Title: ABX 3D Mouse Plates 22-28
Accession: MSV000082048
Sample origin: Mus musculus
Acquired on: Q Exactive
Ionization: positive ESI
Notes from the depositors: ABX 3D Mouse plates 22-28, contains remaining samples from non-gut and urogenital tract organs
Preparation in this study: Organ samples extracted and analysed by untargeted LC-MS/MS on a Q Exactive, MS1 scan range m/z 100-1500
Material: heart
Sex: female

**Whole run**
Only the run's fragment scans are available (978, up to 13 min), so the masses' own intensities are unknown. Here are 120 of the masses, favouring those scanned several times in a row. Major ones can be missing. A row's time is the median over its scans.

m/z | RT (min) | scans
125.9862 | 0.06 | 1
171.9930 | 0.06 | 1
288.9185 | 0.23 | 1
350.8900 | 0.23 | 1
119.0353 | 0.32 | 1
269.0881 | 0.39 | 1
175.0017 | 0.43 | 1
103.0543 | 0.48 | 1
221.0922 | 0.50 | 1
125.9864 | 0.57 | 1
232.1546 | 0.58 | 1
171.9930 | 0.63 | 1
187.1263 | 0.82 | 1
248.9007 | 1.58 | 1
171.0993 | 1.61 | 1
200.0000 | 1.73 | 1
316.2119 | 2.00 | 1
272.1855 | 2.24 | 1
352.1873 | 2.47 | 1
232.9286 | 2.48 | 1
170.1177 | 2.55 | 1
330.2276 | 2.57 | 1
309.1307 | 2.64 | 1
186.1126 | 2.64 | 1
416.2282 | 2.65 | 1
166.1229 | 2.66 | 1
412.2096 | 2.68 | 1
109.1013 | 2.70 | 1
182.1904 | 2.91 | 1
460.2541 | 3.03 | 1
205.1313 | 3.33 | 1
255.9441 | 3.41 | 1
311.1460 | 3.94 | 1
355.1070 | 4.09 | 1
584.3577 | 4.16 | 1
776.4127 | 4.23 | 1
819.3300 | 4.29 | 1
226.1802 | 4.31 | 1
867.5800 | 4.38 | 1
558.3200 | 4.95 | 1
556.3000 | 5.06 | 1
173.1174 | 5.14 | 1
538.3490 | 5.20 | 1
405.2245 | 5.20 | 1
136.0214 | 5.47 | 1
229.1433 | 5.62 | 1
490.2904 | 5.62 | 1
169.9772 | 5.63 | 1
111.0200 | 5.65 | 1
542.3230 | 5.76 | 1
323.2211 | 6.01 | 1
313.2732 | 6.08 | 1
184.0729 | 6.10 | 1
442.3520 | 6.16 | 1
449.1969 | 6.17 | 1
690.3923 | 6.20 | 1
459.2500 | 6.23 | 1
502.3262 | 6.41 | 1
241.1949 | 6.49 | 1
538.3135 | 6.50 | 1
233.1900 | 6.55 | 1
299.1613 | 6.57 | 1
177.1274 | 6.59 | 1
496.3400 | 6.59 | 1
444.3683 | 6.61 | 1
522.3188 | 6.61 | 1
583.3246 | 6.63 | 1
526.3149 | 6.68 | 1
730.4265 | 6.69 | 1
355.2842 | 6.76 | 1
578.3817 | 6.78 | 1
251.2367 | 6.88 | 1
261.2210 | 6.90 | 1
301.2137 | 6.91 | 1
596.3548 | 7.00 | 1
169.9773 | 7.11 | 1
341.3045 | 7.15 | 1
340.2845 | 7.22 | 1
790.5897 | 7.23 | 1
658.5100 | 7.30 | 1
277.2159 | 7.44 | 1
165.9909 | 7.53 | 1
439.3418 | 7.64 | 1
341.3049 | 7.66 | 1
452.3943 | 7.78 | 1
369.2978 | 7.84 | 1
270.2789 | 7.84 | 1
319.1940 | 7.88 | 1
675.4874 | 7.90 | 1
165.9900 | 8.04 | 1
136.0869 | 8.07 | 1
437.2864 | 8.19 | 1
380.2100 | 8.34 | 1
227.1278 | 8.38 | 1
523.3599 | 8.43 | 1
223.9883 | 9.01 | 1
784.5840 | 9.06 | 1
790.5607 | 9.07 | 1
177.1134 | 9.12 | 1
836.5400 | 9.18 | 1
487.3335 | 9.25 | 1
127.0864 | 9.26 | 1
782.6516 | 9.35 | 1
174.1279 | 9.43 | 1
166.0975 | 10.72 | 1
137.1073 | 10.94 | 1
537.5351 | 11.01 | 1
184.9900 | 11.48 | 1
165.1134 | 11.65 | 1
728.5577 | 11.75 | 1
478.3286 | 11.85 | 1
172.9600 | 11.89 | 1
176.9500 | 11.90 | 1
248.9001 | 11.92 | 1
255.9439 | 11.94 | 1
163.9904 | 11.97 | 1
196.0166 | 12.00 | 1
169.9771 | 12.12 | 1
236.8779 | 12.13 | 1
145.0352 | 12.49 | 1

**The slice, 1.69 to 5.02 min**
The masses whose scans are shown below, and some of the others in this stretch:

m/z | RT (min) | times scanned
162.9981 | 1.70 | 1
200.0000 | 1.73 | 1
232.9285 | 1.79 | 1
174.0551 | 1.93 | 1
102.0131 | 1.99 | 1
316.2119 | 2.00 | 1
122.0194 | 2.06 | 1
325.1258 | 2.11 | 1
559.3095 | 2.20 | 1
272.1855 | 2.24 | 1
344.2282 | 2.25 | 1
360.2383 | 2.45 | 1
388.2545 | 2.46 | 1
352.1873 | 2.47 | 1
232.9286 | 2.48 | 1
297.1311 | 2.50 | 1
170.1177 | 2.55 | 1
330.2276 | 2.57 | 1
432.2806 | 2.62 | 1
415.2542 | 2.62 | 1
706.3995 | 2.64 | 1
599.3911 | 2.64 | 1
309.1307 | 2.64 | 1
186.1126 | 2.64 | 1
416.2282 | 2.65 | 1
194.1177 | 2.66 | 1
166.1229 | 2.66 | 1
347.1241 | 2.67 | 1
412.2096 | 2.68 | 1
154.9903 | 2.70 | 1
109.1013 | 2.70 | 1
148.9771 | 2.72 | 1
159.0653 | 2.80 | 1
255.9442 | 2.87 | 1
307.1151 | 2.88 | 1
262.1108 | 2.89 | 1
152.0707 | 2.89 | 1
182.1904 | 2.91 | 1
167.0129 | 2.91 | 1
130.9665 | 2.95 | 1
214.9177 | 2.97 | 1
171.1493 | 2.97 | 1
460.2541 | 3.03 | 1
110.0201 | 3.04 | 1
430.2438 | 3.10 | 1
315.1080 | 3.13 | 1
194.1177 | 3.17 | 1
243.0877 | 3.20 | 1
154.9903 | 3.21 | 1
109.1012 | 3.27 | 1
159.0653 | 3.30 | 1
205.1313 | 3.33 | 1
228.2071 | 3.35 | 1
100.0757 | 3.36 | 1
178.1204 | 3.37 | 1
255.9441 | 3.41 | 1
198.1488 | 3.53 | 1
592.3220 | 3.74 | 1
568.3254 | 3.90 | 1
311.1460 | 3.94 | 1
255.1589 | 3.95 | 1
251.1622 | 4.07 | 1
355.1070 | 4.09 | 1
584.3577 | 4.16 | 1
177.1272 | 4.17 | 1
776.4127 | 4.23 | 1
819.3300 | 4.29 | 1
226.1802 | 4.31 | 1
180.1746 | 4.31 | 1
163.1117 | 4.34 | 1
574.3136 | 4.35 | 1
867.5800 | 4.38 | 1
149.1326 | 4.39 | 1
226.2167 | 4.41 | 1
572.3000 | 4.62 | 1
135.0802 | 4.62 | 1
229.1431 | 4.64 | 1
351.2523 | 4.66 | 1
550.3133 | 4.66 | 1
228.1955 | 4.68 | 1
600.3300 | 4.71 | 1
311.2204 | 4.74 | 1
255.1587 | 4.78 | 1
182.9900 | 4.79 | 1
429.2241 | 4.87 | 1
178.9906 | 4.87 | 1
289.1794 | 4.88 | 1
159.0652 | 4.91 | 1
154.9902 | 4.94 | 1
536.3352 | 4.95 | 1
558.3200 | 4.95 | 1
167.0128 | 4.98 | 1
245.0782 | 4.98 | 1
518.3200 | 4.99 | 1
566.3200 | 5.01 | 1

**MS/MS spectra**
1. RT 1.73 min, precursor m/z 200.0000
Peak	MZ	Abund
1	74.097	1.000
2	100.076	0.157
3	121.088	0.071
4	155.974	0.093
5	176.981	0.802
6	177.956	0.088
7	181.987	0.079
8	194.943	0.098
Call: No formula scored well. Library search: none.

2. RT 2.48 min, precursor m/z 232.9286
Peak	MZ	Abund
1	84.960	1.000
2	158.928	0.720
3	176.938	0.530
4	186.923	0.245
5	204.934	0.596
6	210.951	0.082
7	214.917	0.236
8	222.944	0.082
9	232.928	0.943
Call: Likely inorganic or metal-containing ion. Confidence 0.80.

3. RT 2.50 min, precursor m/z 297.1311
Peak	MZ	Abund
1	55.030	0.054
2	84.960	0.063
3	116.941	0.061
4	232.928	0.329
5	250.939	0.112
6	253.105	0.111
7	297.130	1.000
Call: Likely inorganic or metal-containing ion. This scan alone may not settle the call. Confidence 0.78.

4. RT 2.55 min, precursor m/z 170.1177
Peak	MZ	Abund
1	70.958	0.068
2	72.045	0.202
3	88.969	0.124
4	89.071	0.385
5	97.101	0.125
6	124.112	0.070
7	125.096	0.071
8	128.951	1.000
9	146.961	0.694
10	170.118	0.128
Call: Composition C9H16NO2+; not identified further. Much of the strong signal is not assigned to this ion.

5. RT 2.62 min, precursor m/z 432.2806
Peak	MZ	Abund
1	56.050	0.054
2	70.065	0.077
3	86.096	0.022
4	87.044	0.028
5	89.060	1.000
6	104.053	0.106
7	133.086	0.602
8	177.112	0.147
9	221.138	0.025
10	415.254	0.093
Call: Likely Nonaethylene glycol, OCCOCCOCCOCCOCCOCCOCCOCCOCCO (C18H38O10, [M+NH4]+). Confidence 0.86.
Structure candidates for C18H38O10 [M+NH4]+, most likely first: 0.86 Nonaethylene glycol, OCCOCCOCCOCCOCCOCCOCCOCCOCCO | 0.14 something else
Annotated peaks: 415.254 C18H39O10+ (NH3 lost) | 177.112 C8H17O4+ (piece *CCOCCOCCOCCO) | 133.086 C6H13O3+ (piece *CCOCCOCCO) | 89.060 C4H9O2+ (piece *CCOCCO)

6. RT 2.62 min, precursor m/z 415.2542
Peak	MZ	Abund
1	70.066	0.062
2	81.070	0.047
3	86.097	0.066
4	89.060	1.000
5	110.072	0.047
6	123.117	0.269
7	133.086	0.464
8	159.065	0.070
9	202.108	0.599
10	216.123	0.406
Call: Appears at about the same time as scan 5, and together they fit one molecule, C18H38O10, as [M+NH4]+ there and [M+H]+ here. Likely Nonaethylene glycol, OCCOCCOCCOCCOCCOCCOCCOCCOCCO (C18H38O10, [M+H]+). Confidence 0.84. Likely class: Organooxygen compounds.
Structure candidates for C18H38O10 [M+H]+, most likely first: 0.84 Nonaethylene glycol, OCCOCCOCCOCCOCCOCCOCCOCCOCCO | 0.16 something else
Annotated peaks: 159.065 C7H11O4+ | 133.086 C6H13O3+ (piece *CCOCCOCCO) | 123.117 C9H15+ | 89.060 C4H9O2+ (piece *CCOCCO) | 81.070 C6H9+

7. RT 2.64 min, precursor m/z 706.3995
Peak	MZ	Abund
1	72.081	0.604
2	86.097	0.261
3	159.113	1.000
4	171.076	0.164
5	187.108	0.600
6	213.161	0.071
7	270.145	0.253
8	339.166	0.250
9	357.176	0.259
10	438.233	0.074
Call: Best ion formula, uncertain: C30H56N7O12+. This scan alone may not settle the call. Confidence 0.72.
Structure candidates for C30H55N7O12 [M+H]+, most likely first: 0.11 CC(C)CC(NC(=O)C(NC(=O)C(CO)NC(=O)C(NC(=O)C(NC(=O)C(N)CO)C(C)C)C(C)O)C(C)C)C(=O)NC(C(=O)O)C(C)O (in silico) | 0.89 something else
Annotated peaks: 270.145 C12H20N3O4+ | 213.161 C11H21N2O2+ | 187.108 C8H15N2O3+ | 171.076 C7H11N2O3+ | 159.113 C7H15N2O2+ | 86.097 C5H12N+ | 72.081 C4H10N+

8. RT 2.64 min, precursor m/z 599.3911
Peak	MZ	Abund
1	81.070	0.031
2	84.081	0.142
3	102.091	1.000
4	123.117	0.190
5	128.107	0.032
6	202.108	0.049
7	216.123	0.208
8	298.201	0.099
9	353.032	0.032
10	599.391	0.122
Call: By mass alone: 123.117 C9H15+, 102.091 C5H12NO+, 84.081 C5H10N+. Candidate ion formulas, none certain: C31H55N2O9+ 0.09. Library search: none.

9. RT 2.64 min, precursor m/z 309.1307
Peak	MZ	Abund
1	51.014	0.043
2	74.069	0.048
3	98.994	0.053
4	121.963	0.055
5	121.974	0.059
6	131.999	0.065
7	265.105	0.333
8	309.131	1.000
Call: Best ion formula, uncertain: C14H22NaO6+. Confidence 0.76.
Annotated peaks: 309.131 C14H22NaO6+ (precursor) | 265.105 C12H18NaO5+ (C2H4O lost)

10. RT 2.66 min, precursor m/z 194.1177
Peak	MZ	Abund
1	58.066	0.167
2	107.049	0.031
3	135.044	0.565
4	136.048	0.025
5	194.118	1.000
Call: [M]+ of C11H16NO2; best candidate, uncertain: (4-carboxyphenyl)methyl-trimethylazanium, C[N+](C)(C)Cc1ccc(C(=O)O)cc1. Confidence 0.58.
Structure candidates for C11H16NO2 [M]+, most likely first: 0.58 (4-carboxyphenyl)methyl-trimethylazanium, C[N+](C)(C)Cc1ccc(C(=O)O)cc1 | 0.06 (3-carboxyphenyl)methyl-trimethylazanium, C[N+](C)(C)Cc1cccc(C(=O)O)c1 | 0.36 something else
Annotated peaks: 194.118 C11H16NO2+ (precursor) | 135.044 C8H7O2+ (C3H9N lost) | 107.049 C7H7O+ (C4H9NO lost) | 58.066 C3H8N+

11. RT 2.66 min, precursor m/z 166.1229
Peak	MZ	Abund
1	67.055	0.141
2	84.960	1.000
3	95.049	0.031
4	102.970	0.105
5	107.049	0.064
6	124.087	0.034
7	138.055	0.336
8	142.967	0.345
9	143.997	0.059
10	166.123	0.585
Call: Best ion formula, uncertain: C10H16NO+. The call may need more than this one scan. Much of the strong signal is not assigned to this ion.

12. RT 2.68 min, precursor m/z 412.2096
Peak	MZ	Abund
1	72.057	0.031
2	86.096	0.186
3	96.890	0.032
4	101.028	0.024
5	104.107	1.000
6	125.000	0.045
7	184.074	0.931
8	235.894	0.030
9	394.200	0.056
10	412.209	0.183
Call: Tentatively the lipid LPC 9:1;O (C17H34NO8P, [M+H]+). Confidence 0.75.
Annotated peaks: 412.209 C17H35NO8P+ (precursor) | 394.200 C17H33NO7P+ (H2O lost) | 184.074 C5H15NO4P+ | 125.000 C2H6O4P+ | 104.107 C5H14NO+ | 86.096 C5H12N+

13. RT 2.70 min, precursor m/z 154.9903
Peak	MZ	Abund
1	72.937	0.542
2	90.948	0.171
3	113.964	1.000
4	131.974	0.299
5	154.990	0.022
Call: Likely inorganic or metal-containing ion. Confidence 0.80.

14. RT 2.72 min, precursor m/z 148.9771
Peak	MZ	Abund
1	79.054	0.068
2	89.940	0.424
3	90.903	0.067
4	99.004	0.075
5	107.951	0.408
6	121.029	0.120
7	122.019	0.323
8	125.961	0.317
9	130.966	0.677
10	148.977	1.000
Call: Likely inorganic or metal-containing ion. Confidence 0.80.

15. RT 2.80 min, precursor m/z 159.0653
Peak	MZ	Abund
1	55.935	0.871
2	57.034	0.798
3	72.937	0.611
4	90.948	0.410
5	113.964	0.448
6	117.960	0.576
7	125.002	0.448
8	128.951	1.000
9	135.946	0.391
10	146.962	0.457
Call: Best ion formula, uncertain: C7H11O4+. This scan alone may not settle the call. Much of the strong signal is not assigned to this ion.

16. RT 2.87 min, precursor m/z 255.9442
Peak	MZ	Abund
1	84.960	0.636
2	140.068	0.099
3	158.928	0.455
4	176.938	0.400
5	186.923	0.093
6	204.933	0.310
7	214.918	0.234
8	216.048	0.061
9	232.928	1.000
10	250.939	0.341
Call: Likely inorganic or metal-containing ion. Confidence 0.80.

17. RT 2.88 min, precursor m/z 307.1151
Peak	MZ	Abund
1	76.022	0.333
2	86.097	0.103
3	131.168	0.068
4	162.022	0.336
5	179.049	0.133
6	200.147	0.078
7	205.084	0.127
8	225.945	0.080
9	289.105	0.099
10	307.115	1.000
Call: Neutral losses: H2O to 289.105. By mass alone: 86.097 C5H12N+. Often a marker: 86.097 (leucine or isoleucine immonium); isomers are possible. No formula scored well. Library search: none.

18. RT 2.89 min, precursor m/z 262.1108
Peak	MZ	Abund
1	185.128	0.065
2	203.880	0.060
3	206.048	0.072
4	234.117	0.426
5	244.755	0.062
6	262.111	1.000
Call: Neutral losses: CO to 234.117, C4H8 to 206.048. No formula scored well. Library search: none.

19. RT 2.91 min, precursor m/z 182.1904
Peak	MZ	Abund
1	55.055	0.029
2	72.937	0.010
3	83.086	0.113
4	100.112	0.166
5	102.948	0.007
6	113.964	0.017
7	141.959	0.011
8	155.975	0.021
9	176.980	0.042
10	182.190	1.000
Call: Composition C12H24N+; not identified further. Confidence 0.97. Likely class: Organonitrogen compounds. This scan alone may not settle the call.
Annotated peaks: 182.190 C12H24N+ (precursor) | 100.112 C6H14N+ (C6H10 lost) | 83.086 C6H11+ (C6H13N lost) | 55.055 C4H7+

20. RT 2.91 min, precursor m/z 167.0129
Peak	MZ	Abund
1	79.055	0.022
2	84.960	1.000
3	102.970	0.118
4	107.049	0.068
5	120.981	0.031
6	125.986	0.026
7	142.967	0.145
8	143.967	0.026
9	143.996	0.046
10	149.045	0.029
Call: Likely inorganic or metal-containing ion. Confidence 0.80.

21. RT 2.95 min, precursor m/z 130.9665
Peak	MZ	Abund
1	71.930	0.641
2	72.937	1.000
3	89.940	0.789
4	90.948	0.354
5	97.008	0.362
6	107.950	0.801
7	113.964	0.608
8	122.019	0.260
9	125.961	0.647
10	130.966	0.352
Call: Probably not a sample metabolite as such: iron adduct ion, FeC2H5NO2+. Confidence 0.97.

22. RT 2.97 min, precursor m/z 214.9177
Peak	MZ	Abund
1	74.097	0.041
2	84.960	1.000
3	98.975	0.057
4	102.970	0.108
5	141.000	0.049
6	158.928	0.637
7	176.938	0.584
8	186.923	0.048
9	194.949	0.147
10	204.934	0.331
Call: Likely inorganic or metal-containing ion. Confidence 0.80.

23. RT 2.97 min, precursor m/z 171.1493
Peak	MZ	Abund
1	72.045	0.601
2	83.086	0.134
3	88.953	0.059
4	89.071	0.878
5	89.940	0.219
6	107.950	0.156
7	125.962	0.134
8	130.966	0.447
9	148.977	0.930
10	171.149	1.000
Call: Best ion formula, uncertain: C9H19N2O+.

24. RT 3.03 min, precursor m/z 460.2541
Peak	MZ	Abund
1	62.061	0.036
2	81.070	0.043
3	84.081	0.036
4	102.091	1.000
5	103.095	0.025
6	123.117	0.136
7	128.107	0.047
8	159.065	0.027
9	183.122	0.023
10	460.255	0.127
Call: Candidate ion formulas, none certain: C22H38NO9+ 0.82. If C22H38NO9+: assigned product ions: 123.117 C9H15+, 81.070 C6H9+. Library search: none.

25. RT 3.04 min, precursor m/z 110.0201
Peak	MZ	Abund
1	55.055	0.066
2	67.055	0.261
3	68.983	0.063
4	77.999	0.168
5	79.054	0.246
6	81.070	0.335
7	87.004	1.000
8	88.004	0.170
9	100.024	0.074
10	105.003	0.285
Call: Likely inorganic or metal-containing ion. This scan alone may not settle the call. Confidence 0.89.

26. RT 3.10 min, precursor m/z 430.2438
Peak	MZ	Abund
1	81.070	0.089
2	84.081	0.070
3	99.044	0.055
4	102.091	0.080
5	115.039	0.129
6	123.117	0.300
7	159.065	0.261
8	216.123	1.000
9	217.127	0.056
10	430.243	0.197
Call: Likely COC(=O)CCC(=O)OCCN1C(C)(C)CC(OC(=O)CCC(=O)OC)CC1(C)C (C21H35NO8, [M+H]+). Confidence 0.78.
Structure candidates for C21H35NO8 [M+H]+, most likely first: 0.78 COC(=O)CCC(=O)OCCN1C(C)(C)CC(OC(=O)CCC(=O)OC)CC1(C)C | 0.22 something else
Annotated peaks: 430.243 C21H36NO8+ (precursor) | 216.123 C10H18NO4+ | 159.065 C7H11O4+ (piece *CCOC(=O)CCC(=O)OC) | 123.117 C9H15+ | 115.039 C5H7O3+ (piece *C(=O)CCC(=O)OC) | 102.091 C5H12NO+ | 99.044 C5H7O2+ | 84.081 C5H10N+ tetrahydropyridinium (piperidine type) | 81.070 C6H9+

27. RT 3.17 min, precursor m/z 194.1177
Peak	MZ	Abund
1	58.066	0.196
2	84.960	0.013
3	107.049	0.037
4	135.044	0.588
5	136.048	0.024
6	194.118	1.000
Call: [M]+ of C11H16NO2; best candidate, uncertain: (4-carboxyphenyl)methyl-trimethylazanium, C[N+](C)(C)Cc1ccc(C(=O)O)cc1. Confidence 0.58.
Structure candidates for C11H16NO2 [M]+, most likely first: 0.58 (4-carboxyphenyl)methyl-trimethylazanium, C[N+](C)(C)Cc1ccc(C(=O)O)cc1 | 0.06 (3-carboxyphenyl)methyl-trimethylazanium, C[N+](C)(C)Cc1cccc(C(=O)O)c1 | 0.36 something else
Annotated peaks: 194.118 C11H16NO2+ (precursor) | 135.044 C8H7O2+ (C3H9N lost) | 107.049 C7H7O+ (C4H9NO lost) | 58.066 C3H8N+

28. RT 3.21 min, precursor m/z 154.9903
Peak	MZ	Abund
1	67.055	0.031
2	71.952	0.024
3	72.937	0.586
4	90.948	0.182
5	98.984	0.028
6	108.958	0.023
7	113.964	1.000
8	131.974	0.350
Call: Likely inorganic or metal-containing ion. Confidence 0.80.

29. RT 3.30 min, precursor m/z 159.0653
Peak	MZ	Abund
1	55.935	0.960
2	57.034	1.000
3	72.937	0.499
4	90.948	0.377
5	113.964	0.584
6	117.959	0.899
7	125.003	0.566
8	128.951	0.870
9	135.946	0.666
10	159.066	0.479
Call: Best ion formula, uncertain: C7H11O4+. This scan alone may not settle the call. Much of the strong signal is not assigned to this ion.

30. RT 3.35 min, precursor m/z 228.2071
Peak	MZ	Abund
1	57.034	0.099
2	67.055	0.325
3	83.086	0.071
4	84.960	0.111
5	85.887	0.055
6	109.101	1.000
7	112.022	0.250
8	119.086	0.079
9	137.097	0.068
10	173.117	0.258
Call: Best ion formula, uncertain: C12H26N3O+. This scan alone may not settle the call. Confidence 0.70.
Annotated peaks: 119.086 C9H11+ | 109.101 C8H13+ | 83.086 C6H11+ | 67.055 C5H7+ | 57.034 C3H5O+

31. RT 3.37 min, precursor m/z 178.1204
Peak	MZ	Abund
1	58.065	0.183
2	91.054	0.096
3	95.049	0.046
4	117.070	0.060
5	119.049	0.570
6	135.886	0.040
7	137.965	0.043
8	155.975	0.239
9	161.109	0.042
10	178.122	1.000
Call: C11H16NO+; most likely C11H15NO as [M+H]+. No structure assigned. Confidence 0.85.
Annotated peaks: 178.122 C11H16NO+ (precursor) | 119.049 C8H7O+ (C3H9N lost) | 117.070 C9H9+ (C2H7NO lost) | 95.049 C6H7O+ (C5H9N lost) | 91.054 C7H7+ (C4H9NO lost) | 58.065 C3H8N+

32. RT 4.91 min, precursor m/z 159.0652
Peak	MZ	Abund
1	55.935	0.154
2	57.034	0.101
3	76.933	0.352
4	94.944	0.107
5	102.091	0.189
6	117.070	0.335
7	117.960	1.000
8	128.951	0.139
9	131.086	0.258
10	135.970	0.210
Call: Best ion formula, uncertain: C7H11O4+. This scan alone may not settle the call. Much of the strong signal is not assigned to this ion.

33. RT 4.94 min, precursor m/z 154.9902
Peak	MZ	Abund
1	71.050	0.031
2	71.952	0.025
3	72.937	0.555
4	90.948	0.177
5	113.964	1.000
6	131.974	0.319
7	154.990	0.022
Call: Likely inorganic or metal-containing ion. Confidence 0.80.

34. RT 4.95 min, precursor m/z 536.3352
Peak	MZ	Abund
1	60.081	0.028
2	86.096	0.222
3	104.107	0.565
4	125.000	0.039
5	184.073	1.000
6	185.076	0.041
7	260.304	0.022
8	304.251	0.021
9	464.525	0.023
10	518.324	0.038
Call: Tentatively the lipid LPC 18:2;O (C26H50NO8P, [M+H]+). Confidence 0.95.
Annotated peaks: 184.073 C5H15NO4P+ | 104.107 C5H14NO+ | 86.096 C5H12N+

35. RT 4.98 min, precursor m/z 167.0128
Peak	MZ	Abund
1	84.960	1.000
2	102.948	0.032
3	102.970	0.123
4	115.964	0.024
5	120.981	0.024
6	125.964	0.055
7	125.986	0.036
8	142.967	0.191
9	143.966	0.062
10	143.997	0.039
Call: Likely inorganic or metal-containing ion. Confidence 0.80.

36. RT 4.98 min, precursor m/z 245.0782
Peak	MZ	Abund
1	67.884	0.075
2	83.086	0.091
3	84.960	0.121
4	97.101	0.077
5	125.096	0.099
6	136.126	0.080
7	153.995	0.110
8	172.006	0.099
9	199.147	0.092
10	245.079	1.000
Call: Best ion formula, uncertain: C12H14NaO4+. This scan alone may not settle the call.

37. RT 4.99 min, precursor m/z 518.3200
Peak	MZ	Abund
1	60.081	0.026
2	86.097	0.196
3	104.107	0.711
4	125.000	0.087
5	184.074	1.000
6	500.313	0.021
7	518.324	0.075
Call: Candidate ion formulas, none certain: C24H50NNaO7P+ 0.57. Top candidate: [M+Na]+ of C24H50NO7P. If C24H50NNaO7P+: fragment formulas: 104.107 C5H14NO+, 86.097 C5H12N+. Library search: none.

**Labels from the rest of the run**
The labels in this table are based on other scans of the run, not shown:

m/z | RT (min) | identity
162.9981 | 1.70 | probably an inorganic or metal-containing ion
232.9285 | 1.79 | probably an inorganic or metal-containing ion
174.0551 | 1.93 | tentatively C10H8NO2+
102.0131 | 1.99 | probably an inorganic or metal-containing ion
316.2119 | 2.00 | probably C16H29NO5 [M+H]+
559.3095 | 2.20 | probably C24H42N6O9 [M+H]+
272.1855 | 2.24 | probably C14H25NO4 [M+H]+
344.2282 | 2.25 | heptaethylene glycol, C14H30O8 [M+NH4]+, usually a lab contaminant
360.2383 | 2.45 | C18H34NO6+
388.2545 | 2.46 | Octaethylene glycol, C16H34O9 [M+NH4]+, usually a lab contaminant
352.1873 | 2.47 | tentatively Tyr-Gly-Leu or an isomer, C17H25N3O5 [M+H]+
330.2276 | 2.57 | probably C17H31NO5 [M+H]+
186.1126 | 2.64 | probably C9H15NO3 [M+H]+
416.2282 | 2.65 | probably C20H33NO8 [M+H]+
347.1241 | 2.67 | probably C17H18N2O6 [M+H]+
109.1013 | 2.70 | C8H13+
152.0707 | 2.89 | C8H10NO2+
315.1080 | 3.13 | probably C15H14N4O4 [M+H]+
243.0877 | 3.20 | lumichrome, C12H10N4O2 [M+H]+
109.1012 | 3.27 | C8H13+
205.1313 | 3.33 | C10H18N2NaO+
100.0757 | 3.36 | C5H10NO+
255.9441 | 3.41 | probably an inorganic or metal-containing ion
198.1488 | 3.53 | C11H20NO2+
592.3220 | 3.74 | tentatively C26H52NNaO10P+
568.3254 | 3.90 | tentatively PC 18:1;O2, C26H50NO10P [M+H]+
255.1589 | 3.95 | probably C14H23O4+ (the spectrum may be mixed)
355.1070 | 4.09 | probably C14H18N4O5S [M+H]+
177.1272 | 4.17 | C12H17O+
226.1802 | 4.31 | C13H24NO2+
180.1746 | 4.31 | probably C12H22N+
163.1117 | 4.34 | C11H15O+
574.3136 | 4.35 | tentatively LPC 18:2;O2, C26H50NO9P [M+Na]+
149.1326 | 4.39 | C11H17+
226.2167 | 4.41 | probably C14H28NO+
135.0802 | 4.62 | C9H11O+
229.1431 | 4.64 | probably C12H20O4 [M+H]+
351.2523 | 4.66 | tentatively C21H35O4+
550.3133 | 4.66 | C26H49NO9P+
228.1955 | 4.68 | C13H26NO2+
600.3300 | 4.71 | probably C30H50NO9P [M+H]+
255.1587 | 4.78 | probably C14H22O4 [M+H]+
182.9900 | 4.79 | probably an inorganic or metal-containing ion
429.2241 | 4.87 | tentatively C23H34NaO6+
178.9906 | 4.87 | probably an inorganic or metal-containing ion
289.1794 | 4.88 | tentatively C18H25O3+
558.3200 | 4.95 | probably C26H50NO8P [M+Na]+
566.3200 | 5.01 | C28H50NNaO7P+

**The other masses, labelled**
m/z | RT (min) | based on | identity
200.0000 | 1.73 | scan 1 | unassigned
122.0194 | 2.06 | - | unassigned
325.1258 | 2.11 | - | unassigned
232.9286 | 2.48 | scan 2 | probably an inorganic or metal-containing ion
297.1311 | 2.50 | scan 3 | probably an inorganic or metal-containing ion
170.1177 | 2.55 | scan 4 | probably C9H16NO2+ (the spectrum may be mixed)
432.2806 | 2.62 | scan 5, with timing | probably [M+NH4]+ of the molecule that gives 415.2542 (likely Nonaethylene glycol), usually a lab contaminant
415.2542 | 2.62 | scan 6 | likely Nonaethylene glycol, C18H38O10 [M+H]+, usually a lab contaminant
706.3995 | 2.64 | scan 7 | tentatively C30H56N7O12+
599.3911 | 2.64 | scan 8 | unassigned
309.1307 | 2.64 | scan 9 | tentatively C14H22NaO6+
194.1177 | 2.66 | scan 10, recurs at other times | tentatively (4-carboxyphenyl)methyl-trimethylazanium, C11H16NO2 [M]+, usually a lab contaminant (perhaps background, or a peak's tail)
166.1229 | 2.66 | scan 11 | tentatively C10H16NO+ (the spectrum may be mixed)
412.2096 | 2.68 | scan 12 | tentatively LPC 9:1;O, C17H34NO8P [M+H]+
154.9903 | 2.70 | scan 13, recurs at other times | probably an inorganic or metal-containing ion (perhaps background, or a peak's tail)
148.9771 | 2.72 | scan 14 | probably an inorganic or metal-containing ion
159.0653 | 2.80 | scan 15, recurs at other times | tentatively C7H11O4+ (the spectrum may be mixed) (perhaps background, or a peak's tail)
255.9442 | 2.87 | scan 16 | probably an inorganic or metal-containing ion
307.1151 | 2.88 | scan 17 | unassigned
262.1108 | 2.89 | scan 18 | unassigned
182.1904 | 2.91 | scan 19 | probably C12H24N+
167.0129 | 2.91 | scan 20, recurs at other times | probably an inorganic or metal-containing ion (perhaps background, or a peak's tail)
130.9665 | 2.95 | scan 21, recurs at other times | probably an iron adduct ion (perhaps background, or a peak's tail)
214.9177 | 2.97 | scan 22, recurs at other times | probably an inorganic or metal-containing ion (perhaps background, or a peak's tail)
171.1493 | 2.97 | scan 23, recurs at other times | tentatively C9H19N2O+ (perhaps background, or a peak's tail)
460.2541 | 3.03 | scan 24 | unassigned
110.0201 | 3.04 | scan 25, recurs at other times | probably an inorganic or metal-containing ion (perhaps background, or a peak's tail)
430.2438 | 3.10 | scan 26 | likely COC(=O)CCC(=O)OCCN1C(C)(C)CC(OC(=O)CCC(=O)OC)CC1(C)C, C21H35NO8 [M+H]+, usually a lab contaminant
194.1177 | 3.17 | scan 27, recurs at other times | tentatively (4-carboxyphenyl)methyl-trimethylazanium, C11H16NO2 [M]+, usually a lab contaminant (perhaps background, or a peak's tail)
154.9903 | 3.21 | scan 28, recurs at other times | probably an inorganic or metal-containing ion (perhaps background, or a peak's tail)
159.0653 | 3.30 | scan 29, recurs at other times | tentatively C7H11O4+ (the spectrum may be mixed) (perhaps background, or a peak's tail)
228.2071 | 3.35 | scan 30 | tentatively C12H26N3O+
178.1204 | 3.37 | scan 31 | probably C11H15NO [M+H]+
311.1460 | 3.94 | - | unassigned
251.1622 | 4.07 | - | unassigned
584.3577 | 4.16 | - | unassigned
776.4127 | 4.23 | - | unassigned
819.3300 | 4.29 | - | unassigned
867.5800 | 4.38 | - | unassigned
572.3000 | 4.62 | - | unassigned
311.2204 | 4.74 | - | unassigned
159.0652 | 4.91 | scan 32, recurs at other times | tentatively C7H11O4+ (the spectrum may be mixed) (perhaps background, or a peak's tail)
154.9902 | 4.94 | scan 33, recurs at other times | probably an inorganic or metal-containing ion (perhaps background, or a peak's tail)
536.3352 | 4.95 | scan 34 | tentatively LPC 18:2;O, C26H50NO8P [M+H]+
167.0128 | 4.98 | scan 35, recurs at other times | probably an inorganic or metal-containing ion (perhaps background, or a peak's tail)
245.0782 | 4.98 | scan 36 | tentatively C12H14NaO4+
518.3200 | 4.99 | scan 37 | unassigned

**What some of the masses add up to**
- At 2.62 min, 2 masses probably come from one molecule, likely Nonaethylene glycol (C18H38O10), usually a lab contaminant: 415.2542 [M+H]+ and 432.2806 [M+NH4]+.